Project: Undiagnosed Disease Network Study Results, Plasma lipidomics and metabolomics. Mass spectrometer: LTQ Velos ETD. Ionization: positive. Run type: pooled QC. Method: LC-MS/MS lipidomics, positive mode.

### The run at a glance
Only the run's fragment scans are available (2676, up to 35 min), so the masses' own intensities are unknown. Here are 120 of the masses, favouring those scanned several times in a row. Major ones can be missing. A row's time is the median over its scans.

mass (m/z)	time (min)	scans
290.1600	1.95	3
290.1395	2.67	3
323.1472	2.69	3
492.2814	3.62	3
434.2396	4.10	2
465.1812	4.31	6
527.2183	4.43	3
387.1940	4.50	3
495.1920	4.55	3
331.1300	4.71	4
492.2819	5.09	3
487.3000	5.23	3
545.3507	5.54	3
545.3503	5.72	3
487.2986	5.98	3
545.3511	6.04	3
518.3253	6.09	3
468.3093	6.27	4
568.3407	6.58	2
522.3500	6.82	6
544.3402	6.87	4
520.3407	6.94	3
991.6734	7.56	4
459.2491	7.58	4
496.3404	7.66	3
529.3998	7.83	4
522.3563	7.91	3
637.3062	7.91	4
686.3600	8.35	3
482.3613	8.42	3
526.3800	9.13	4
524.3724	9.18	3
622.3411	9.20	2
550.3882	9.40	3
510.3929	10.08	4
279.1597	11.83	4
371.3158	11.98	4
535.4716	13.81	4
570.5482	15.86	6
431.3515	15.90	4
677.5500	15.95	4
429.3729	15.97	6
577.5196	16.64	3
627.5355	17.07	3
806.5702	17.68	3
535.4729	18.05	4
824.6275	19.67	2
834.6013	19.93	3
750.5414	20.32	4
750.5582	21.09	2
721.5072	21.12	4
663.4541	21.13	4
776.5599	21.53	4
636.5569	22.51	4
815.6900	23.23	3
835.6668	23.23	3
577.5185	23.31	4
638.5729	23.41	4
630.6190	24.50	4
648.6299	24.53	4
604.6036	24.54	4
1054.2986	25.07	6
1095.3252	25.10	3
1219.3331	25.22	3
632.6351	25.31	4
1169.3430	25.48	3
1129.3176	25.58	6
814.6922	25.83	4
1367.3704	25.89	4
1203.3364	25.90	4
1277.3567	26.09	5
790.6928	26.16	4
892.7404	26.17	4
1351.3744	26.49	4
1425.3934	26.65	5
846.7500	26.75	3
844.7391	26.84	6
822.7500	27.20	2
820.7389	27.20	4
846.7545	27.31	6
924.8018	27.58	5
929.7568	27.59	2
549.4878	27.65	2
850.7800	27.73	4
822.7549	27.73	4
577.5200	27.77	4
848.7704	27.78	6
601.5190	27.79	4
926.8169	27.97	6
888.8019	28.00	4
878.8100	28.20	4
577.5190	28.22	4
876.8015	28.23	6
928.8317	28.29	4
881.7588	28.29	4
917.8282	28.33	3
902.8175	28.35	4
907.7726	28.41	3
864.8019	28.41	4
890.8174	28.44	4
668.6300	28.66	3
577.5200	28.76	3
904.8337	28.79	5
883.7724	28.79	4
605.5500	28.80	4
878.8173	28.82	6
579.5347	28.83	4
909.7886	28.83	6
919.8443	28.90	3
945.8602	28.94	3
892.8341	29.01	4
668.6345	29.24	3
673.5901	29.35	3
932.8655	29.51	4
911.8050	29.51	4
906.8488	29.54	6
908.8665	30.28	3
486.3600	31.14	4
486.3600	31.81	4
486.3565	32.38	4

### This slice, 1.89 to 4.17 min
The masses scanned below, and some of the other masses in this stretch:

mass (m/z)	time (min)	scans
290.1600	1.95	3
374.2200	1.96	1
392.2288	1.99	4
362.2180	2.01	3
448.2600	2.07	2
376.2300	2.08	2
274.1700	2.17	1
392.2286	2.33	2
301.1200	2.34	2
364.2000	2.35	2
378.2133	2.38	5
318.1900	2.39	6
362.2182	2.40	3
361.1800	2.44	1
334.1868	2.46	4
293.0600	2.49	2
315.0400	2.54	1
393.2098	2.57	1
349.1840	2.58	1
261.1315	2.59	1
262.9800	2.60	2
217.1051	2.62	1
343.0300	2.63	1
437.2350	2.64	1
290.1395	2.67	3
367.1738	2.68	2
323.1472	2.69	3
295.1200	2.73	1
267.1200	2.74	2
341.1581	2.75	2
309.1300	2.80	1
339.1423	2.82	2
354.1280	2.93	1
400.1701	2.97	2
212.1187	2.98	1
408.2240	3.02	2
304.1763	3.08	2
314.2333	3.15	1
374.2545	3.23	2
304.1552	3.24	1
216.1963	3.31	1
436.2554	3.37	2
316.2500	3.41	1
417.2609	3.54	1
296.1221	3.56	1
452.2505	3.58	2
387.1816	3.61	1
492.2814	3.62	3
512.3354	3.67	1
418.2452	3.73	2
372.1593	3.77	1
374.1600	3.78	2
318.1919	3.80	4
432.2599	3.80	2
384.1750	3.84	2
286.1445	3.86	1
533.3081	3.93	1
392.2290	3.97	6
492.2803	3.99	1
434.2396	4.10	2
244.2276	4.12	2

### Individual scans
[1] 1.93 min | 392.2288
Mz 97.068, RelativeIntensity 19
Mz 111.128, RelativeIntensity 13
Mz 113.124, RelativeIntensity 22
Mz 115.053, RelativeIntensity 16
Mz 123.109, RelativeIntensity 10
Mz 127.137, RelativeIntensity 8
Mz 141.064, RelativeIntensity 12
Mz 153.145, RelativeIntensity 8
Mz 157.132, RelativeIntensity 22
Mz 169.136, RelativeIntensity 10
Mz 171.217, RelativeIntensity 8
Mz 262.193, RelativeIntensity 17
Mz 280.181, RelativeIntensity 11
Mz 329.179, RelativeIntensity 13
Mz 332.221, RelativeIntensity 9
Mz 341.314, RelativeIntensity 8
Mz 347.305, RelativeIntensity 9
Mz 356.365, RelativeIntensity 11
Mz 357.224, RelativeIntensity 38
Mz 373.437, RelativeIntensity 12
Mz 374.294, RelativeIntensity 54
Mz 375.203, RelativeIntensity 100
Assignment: Best ion formula, uncertain: C18H34NO8+. This spectrum alone may not be enough to confirm it. Much of the strong signal is not assigned to this ion.

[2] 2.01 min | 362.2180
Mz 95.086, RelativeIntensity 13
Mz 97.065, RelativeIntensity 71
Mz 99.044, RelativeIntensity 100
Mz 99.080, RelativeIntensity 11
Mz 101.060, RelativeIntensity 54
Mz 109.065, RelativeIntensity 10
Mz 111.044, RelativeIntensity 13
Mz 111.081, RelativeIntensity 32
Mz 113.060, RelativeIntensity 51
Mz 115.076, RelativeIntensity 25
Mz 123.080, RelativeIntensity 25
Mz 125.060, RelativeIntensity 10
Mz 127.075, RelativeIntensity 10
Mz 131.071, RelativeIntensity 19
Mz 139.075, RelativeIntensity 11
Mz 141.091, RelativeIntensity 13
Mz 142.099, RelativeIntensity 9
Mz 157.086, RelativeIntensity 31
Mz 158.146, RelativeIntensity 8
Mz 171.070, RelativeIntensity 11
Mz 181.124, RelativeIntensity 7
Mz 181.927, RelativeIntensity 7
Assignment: Ion C17H32NO7+, likely [M+NH4]+ of C17H28O7; structure open.
Peaks: 157.086 = C8H13O3+; 141.091 = C8H13O2+; 139.075 = C8H11O2+; 131.071 = C6H11O3+; 127.075 = C7H11O2+; 125.060 = C7H9O2+; 123.080 = C8H11O+; 115.076 = C6H11O2+; 113.060 = C6H9O2+; 111.081 = C7H11O+; 111.044 = C6H7O2+; 109.065 = C7H9O+; 101.060 = C5H9O2+; 99.080 = C6H11O+; 99.044 = C5H7O2+; 97.065 = C6H9O+; 95.086 = C7H11+

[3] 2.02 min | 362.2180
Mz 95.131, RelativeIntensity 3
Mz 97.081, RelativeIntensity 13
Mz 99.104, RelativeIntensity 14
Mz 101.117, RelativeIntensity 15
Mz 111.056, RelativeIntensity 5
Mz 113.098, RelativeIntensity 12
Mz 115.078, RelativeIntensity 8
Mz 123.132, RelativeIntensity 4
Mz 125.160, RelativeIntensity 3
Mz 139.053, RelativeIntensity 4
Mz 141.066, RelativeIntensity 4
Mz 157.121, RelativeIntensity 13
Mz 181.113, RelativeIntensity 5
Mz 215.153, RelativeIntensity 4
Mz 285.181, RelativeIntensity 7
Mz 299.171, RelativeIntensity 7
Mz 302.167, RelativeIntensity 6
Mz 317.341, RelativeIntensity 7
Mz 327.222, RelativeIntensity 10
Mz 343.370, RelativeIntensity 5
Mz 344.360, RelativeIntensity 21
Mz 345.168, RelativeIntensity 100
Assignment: Composition C17H32NO7+; not identified further. A better scan would help confirm this. Much of the strong signal is not assigned to this ion.

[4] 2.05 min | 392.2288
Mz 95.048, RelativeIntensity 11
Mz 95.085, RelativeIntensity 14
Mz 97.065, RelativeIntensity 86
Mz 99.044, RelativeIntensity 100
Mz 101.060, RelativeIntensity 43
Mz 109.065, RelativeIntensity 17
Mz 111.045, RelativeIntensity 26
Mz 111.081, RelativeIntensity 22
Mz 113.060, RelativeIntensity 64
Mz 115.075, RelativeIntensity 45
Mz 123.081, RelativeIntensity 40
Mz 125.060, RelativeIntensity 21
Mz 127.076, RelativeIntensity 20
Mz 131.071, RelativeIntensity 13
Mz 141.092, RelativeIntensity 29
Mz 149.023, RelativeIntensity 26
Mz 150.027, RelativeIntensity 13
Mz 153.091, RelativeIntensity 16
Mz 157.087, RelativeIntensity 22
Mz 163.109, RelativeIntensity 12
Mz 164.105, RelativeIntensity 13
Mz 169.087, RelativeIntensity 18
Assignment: Best ion formula, uncertain: C18H34NO8+.
Peaks: 169.087 = C9H13O3+; 157.087 = C8H13O3+; 153.091 = C9H13O2+; 149.023 = C8H5O3+; 141.092 = C8H13O2+; 131.071 = C6H11O3+; 127.076 = C7H11O2+; 125.060 = C7H9O2+; 123.081 = C8H11O+; 115.075 = C6H11O2+; 113.060 = C6H9O2+; 111.081 = C7H11O+; 111.045 = C6H7O2+; 109.065 = C7H9O+; 101.060 = C5H9O2+; 99.044 = C5H7O2+; 97.065 = C6H9O+; 95.085 = C7H11+

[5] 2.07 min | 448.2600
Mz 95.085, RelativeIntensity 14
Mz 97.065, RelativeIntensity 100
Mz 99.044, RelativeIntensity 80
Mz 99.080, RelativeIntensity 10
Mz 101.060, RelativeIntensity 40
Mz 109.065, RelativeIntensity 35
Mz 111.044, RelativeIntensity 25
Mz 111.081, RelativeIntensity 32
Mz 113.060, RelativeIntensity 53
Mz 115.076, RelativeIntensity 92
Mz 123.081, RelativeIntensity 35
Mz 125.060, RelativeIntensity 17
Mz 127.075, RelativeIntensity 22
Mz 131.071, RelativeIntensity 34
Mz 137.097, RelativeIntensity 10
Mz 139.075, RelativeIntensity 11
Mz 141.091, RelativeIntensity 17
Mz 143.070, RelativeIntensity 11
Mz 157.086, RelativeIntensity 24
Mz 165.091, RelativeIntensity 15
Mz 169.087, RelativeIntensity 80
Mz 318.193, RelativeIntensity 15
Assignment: Ranked ion formulas (unconfirmed): C27H34N3O3+ 0.55. Top candidate: [M+H]+ of C27H33N3O3. If C27H34N3O3+: peaks explained: 169.087 C9H13O3+, 165.091 C10H13O2+, 157.086 C8H13O3+, 143.070 C7H11O3+, 141.091 C8H13O2+, 139.075 C8H11O2+, 137.097 C9H13O+, 131.071 C6H11O3+, 127.075 C7H11O2+, 125.060 C7H9O2+, 123.081 C8H11O+, 115.076 C6H11O2+, 113.060 C6H9O2+, 111.081 C7H11O+, 111.044 C6H7O2+, 109.065 C7H9O+, 101.060 C5H9O2+, 99.080 C6H11O+, 99.044 C5H7O2+, 97.065 C6H9O+, 95.085 C7H11+. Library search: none.

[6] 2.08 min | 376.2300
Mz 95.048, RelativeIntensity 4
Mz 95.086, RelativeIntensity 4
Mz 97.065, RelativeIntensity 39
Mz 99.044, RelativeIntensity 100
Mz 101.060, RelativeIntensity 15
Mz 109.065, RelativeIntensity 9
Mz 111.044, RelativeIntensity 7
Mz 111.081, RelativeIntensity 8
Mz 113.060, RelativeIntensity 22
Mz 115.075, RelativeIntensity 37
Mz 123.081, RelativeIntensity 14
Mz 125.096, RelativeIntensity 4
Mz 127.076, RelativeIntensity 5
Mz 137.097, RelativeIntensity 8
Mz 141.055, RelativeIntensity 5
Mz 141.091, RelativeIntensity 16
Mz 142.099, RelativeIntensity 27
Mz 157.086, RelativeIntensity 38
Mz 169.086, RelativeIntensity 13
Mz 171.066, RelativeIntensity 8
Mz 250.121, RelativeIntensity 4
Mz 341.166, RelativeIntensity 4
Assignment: Ranked ion formulas (unconfirmed): C16H35NNaO7+ 0.78. Top candidate: [M+Na]+ of C16H35NO7. If C16H35NNaO7+: fragment formulas: 171.066 C8H11O4+, 169.086 C9H13O3+, 157.086 C8H13O3+, 141.091 C8H13O2+, 141.055 C7H9O3+, 137.097 C9H13O+, 127.076 C7H11O2+, 123.081 C8H11O+, 115.075 C6H11O2+, 113.060 C6H9O2+, 111.081 C7H11O+, 111.044 C6H7O2+, 109.065 C7H9O+, 101.060 C5H9O2+, 99.044 C5H7O2+, 97.065 C6H9O+, 95.086 C7H11+, 95.048 C6H7O+. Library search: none.

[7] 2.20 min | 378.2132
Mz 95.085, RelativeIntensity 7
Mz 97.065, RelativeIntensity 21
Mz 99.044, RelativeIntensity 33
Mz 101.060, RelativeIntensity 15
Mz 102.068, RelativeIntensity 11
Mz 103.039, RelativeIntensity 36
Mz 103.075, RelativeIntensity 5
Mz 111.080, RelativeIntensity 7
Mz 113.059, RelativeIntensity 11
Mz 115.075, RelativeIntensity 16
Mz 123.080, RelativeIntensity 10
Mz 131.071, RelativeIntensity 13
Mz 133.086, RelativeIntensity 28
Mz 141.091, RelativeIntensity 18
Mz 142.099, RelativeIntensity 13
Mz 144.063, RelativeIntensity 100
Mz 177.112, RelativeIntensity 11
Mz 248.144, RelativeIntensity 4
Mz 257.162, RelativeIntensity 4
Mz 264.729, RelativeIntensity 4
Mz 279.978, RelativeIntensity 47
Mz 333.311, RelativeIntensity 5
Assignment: Fragments with one fitting formula: 133.086 C6H13O3+, 131.071 C6H11O3+, 103.039 C4H7O3+, 101.060 C5H9O2+, 95.085 C7H11+. Formula: undetermined. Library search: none.

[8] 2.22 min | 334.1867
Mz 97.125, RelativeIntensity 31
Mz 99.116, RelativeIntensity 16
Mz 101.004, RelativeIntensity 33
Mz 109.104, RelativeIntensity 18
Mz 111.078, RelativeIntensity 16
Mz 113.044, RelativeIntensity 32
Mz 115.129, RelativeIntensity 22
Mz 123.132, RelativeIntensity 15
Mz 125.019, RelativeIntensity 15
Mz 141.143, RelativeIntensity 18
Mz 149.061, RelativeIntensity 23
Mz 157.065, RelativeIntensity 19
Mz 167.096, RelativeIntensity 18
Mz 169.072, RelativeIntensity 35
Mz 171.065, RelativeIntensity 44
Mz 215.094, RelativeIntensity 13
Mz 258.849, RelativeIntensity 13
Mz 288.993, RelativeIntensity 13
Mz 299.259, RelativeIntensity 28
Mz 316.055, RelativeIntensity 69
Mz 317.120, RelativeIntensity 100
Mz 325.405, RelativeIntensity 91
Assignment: Composition C15H28NO7+; not identified further. A better scan would help confirm this. Much of the strong signal is not assigned to this ion.

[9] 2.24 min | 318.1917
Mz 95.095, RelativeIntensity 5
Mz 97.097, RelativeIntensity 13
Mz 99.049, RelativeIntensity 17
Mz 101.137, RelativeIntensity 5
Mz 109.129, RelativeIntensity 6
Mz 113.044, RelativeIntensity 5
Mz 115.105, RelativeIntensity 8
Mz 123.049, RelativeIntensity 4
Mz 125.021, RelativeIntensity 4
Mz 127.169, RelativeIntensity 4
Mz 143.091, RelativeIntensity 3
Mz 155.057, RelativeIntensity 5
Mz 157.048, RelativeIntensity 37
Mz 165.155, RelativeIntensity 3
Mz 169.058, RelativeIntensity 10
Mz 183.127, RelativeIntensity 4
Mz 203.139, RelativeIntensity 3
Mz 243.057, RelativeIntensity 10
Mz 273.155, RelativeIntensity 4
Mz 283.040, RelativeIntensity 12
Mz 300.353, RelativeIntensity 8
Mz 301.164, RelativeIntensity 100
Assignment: Ion C15H28NO6+, likely [M+NH4]+ of C15H24O6; structure open. A better scan would help confirm this.
Peaks: 301.164 = C15H25O6+ (loss of NH3)
Candidates for C15H24O6 [M+NH4]+, with the chance of each: CC=COC1C(C2COC(C)(C)O2)OC2OC(C)(C)OC21 0.10; something else 0.90

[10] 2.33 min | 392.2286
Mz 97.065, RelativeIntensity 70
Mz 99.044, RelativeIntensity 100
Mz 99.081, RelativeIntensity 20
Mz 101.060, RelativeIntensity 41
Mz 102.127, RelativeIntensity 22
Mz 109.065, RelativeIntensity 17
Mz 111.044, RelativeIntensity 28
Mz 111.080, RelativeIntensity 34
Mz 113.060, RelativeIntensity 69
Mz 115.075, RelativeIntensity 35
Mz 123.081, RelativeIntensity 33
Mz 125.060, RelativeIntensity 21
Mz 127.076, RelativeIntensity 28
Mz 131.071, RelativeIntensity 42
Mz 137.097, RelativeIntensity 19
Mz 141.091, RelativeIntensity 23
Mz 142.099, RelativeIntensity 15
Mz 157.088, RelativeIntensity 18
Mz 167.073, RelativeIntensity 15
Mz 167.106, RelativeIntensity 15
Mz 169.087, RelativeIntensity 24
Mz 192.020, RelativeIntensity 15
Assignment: Best ion formula, uncertain: C18H34NO8+.
Peaks: 169.087 = C9H13O3+; 167.106 = C10H15O2+; 167.073 = C12H9N+•; 141.091 = C8H13O2+; 137.097 = C9H13O+; 131.071 = C6H11O3+; 127.076 = C7H11O2+; 125.060 = C7H9O2+; 123.081 = C8H11O+; 115.075 = C6H11O2+; 113.060 = C6H9O2+; 111.080 = C7H11O+; 111.044 = C6H7O2+; 109.065 = C7H9O+; 101.060 = C5H9O2+; 99.081 = C6H11O+; 99.044 = C5H7O2+; 97.065 = C6H9O+

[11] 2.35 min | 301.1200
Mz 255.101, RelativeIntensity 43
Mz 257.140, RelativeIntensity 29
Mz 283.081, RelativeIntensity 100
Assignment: Composition C16H17N2O4+; not identified further. A better scan would help confirm this. Much of the strong signal is not assigned to this ion.

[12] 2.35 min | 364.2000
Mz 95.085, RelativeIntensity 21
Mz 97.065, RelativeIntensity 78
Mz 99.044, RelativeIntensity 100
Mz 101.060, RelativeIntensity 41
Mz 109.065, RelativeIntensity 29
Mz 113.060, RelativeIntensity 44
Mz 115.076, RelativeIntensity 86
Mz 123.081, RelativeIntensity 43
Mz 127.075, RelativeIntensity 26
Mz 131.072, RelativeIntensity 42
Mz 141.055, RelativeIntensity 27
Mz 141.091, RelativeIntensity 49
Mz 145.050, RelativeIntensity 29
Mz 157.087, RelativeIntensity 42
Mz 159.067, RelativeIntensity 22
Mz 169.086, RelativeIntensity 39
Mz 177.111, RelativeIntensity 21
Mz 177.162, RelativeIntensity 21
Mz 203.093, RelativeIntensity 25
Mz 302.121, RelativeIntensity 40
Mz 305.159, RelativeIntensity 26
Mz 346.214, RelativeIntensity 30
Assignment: Fragments with one fitting formula: 157.087 C8H13O3+, 141.091 C8H13O2+, 141.055 C7H9O3+, 123.081 C8H11O+, 115.076 C6H11O2+, 113.060 C6H9O2+, 109.065 C7H9O+, 95.085 C7H11+. Formula: undetermined. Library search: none.

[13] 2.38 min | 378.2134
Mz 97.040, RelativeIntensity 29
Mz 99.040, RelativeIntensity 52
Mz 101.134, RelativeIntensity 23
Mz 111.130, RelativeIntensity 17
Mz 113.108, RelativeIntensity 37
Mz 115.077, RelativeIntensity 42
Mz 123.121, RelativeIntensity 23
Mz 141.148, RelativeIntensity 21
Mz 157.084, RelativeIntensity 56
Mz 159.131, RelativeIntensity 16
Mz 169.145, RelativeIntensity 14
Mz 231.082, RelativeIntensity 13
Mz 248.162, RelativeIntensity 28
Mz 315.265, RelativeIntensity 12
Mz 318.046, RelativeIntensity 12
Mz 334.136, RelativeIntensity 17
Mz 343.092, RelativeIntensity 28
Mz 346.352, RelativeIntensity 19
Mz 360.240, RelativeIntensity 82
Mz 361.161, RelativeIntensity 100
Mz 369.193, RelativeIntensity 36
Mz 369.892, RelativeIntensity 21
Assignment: Fragments with one fitting formula: 169.145 C8H17N4+, 113.108 C6H13N2+, 97.040 C4H5N2O+. Formula: undetermined. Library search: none.

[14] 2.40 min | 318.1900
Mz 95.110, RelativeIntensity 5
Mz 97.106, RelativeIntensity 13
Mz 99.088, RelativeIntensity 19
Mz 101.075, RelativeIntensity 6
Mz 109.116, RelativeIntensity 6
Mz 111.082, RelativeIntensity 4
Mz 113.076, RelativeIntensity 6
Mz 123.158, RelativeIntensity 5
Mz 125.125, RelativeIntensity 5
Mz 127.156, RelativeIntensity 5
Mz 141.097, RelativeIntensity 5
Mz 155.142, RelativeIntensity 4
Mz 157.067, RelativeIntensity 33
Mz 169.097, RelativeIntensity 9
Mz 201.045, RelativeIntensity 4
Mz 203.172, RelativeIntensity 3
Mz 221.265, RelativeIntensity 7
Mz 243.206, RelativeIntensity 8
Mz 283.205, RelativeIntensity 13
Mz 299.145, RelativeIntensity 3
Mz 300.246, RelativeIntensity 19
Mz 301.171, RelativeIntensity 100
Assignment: Composition C15H28NO6+; not identified further. A better scan would help confirm this. Much of the strong signal is not assigned to this ion.

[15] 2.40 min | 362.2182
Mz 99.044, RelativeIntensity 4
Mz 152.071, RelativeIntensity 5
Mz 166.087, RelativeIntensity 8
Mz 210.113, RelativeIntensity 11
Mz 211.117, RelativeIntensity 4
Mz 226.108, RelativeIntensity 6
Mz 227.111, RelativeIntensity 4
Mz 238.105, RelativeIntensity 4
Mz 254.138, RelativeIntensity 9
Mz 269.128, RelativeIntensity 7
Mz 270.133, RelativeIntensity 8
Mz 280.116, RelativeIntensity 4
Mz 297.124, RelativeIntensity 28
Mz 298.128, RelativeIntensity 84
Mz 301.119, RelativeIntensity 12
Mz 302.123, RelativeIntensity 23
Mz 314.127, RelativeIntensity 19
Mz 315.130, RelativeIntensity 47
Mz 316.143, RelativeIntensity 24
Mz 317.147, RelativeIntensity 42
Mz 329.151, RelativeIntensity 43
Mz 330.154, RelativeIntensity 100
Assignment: Composition C17H32NO7+; not identified further. A better scan would help confirm this. Much of the strong signal is not assigned to this ion.

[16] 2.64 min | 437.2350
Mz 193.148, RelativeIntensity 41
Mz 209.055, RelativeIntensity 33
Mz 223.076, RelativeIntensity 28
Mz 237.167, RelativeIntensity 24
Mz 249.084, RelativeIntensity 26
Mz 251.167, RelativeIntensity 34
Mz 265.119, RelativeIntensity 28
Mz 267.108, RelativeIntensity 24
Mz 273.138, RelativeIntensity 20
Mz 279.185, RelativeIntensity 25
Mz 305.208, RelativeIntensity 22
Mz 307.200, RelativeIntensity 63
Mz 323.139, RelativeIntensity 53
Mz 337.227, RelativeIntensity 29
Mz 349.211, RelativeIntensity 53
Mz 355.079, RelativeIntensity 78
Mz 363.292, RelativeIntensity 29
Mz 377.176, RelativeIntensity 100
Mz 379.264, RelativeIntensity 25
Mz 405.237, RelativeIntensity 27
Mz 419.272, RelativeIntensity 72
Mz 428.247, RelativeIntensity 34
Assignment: Best ion formula, uncertain: C18H38NaO10+. This ion alone may not settle the call.

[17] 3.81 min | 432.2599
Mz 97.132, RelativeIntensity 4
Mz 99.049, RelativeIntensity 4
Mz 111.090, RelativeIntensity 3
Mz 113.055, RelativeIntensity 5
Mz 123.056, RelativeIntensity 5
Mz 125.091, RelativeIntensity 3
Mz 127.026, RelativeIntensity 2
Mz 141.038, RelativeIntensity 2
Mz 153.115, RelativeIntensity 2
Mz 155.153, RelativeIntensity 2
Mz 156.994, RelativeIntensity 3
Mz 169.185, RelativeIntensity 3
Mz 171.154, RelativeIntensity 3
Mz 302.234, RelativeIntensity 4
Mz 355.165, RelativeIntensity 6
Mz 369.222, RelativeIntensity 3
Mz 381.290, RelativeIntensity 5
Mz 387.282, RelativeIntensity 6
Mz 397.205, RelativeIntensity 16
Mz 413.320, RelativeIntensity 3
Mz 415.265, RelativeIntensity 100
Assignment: Best ion formula, uncertain: C21H38NO8+. A better scan would help confirm this. Much of the strong signal is not assigned to this ion.

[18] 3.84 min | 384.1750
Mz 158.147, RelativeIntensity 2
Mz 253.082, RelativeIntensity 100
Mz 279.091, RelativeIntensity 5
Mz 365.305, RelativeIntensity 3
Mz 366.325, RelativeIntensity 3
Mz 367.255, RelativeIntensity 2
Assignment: Composition C21H26N3O2S+; not identified further. A better scan would help confirm this.

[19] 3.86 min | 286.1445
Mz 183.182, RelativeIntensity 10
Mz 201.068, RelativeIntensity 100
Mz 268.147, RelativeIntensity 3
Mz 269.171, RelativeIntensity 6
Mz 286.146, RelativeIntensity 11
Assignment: Best ion formula, uncertain: C17H20NO3+. A better scan would help confirm this.

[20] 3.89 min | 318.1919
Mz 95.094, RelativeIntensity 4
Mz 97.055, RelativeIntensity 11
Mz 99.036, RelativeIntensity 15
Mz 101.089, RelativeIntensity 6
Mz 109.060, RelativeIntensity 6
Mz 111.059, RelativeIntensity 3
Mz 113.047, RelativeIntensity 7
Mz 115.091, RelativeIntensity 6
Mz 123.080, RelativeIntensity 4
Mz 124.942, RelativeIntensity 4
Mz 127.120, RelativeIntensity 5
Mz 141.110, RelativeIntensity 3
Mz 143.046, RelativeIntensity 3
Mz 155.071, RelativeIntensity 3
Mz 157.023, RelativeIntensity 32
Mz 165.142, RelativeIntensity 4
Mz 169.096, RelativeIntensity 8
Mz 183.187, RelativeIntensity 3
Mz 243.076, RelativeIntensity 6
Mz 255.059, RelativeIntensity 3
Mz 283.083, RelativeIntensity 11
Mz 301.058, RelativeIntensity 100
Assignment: Composition C15H28NO6+; not identified further. A better scan would help confirm this. Much of the strong signal is not assigned to this ion.

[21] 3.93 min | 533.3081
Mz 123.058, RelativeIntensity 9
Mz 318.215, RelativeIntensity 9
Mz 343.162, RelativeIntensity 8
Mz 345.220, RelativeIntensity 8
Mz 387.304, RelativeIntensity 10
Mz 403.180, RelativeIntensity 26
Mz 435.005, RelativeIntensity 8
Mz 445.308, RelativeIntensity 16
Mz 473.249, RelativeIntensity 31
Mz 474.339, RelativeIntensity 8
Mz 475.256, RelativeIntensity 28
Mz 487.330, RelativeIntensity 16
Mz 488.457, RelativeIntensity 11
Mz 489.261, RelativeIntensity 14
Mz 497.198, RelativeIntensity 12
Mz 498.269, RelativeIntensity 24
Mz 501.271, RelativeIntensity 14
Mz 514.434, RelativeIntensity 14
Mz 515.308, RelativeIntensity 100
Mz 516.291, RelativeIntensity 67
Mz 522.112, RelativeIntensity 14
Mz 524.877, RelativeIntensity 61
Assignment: Best ion formula, uncertain: C25H45N2O10+. This ion alone may not settle the call. Much of the strong signal is not assigned to this ion.

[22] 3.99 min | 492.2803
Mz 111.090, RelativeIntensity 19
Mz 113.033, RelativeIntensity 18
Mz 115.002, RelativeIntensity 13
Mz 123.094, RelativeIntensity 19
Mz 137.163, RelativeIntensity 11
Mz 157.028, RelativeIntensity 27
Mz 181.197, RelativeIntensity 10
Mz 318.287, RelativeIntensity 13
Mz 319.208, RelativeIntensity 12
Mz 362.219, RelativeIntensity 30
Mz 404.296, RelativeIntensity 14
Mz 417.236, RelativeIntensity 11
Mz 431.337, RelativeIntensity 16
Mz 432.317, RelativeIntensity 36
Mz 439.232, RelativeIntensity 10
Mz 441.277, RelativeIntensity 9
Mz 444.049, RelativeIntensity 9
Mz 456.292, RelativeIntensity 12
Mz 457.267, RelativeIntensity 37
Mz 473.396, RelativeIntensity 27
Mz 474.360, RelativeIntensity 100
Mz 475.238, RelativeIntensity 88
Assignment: Composition C23H42NO10+; not identified further. A better scan would help confirm this.

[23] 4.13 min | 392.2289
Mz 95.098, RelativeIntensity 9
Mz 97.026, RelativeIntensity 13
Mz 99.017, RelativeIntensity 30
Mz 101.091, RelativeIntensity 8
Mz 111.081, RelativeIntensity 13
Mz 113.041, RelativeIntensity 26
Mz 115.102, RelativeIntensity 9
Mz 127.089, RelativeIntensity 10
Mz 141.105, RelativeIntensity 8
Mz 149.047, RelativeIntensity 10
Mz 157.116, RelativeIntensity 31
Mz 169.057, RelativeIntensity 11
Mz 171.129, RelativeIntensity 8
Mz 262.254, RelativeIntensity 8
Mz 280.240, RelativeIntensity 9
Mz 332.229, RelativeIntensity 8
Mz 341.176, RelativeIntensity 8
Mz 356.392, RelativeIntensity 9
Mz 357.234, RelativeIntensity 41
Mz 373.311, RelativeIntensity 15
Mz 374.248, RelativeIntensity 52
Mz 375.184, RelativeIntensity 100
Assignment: Best ion formula, uncertain: C18H34NO8+. A better scan would help confirm this. Much of the strong signal is not assigned to this ion.

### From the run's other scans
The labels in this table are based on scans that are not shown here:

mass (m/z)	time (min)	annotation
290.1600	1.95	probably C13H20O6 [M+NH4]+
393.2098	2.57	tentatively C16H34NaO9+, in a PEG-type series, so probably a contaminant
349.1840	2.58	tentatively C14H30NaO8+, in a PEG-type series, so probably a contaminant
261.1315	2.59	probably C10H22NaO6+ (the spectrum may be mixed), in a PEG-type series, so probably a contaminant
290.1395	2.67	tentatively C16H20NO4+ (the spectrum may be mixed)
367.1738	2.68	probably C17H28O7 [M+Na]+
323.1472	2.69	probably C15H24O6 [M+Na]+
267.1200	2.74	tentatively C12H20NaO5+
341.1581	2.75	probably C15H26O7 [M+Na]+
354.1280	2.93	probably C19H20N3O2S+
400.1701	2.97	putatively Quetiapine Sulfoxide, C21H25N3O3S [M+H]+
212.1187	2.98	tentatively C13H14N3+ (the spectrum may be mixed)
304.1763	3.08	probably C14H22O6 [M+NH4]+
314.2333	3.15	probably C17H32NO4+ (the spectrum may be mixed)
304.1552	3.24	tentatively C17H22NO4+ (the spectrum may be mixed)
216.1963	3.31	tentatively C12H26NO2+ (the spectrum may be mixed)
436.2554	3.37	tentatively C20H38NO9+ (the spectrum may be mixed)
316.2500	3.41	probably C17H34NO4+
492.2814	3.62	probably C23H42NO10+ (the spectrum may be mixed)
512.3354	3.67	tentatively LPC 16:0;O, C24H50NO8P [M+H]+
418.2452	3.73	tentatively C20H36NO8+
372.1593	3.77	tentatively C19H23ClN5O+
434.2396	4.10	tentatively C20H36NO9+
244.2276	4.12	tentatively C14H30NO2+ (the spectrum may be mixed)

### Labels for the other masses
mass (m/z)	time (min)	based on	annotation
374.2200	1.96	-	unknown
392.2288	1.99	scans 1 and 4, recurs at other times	tentatively C18H34NO8+ (the spectrum may be mixed) (perhaps background, or a peak's tail)
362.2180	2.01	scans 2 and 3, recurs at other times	probably C17H28O7 [M+NH4]+ (perhaps background, or a peak's tail)
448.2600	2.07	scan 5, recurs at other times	unknown (perhaps background, or a peak's tail)
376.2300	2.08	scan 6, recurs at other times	unknown (perhaps background, or a peak's tail)
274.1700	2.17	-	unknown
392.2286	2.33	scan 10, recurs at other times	tentatively C18H34NO8+ (perhaps background, or a peak's tail)
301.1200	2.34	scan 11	probably C16H17N2O4+ (the spectrum may be mixed)
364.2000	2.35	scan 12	unknown
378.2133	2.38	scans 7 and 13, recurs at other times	unknown (perhaps background, or a peak's tail)
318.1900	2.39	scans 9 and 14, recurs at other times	probably C15H24O6 [M+NH4]+ (perhaps background, or a peak's tail)
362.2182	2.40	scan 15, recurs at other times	probably C17H32NO7+ (the spectrum may be mixed) (perhaps background, or a peak's tail)
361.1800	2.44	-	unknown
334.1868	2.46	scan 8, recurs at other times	probably C15H28NO7+ (the spectrum may be mixed) (perhaps background, or a peak's tail)
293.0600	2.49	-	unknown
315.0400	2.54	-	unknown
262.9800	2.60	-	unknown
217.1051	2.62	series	likely a PEG-type polymer or detergent, one of a series 44.026 Da apart in neutral mass
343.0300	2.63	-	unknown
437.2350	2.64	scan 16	tentatively C18H38NaO10+, in a PEG-type series, so probably a contaminant
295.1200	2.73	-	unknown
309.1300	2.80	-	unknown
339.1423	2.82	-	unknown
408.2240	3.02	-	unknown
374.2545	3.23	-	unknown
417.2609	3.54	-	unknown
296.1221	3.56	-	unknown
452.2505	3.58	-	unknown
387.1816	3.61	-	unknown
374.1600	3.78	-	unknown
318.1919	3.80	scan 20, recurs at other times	probably C15H28NO6+ (the spectrum may be mixed) (perhaps background, or a peak's tail)
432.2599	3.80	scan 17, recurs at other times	tentatively C21H38NO8+ (the spectrum may be mixed) (perhaps background, or a peak's tail)
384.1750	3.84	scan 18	probably C21H26N3O2S+
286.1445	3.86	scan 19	tentatively C17H20NO3+
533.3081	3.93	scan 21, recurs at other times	tentatively C25H45N2O10+ (the spectrum may be mixed) (perhaps background, or a peak's tail)
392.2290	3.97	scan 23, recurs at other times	tentatively C18H34NO8+ (the spectrum may be mixed) (perhaps background, or a peak's tail)
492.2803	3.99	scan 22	probably C23H42NO10+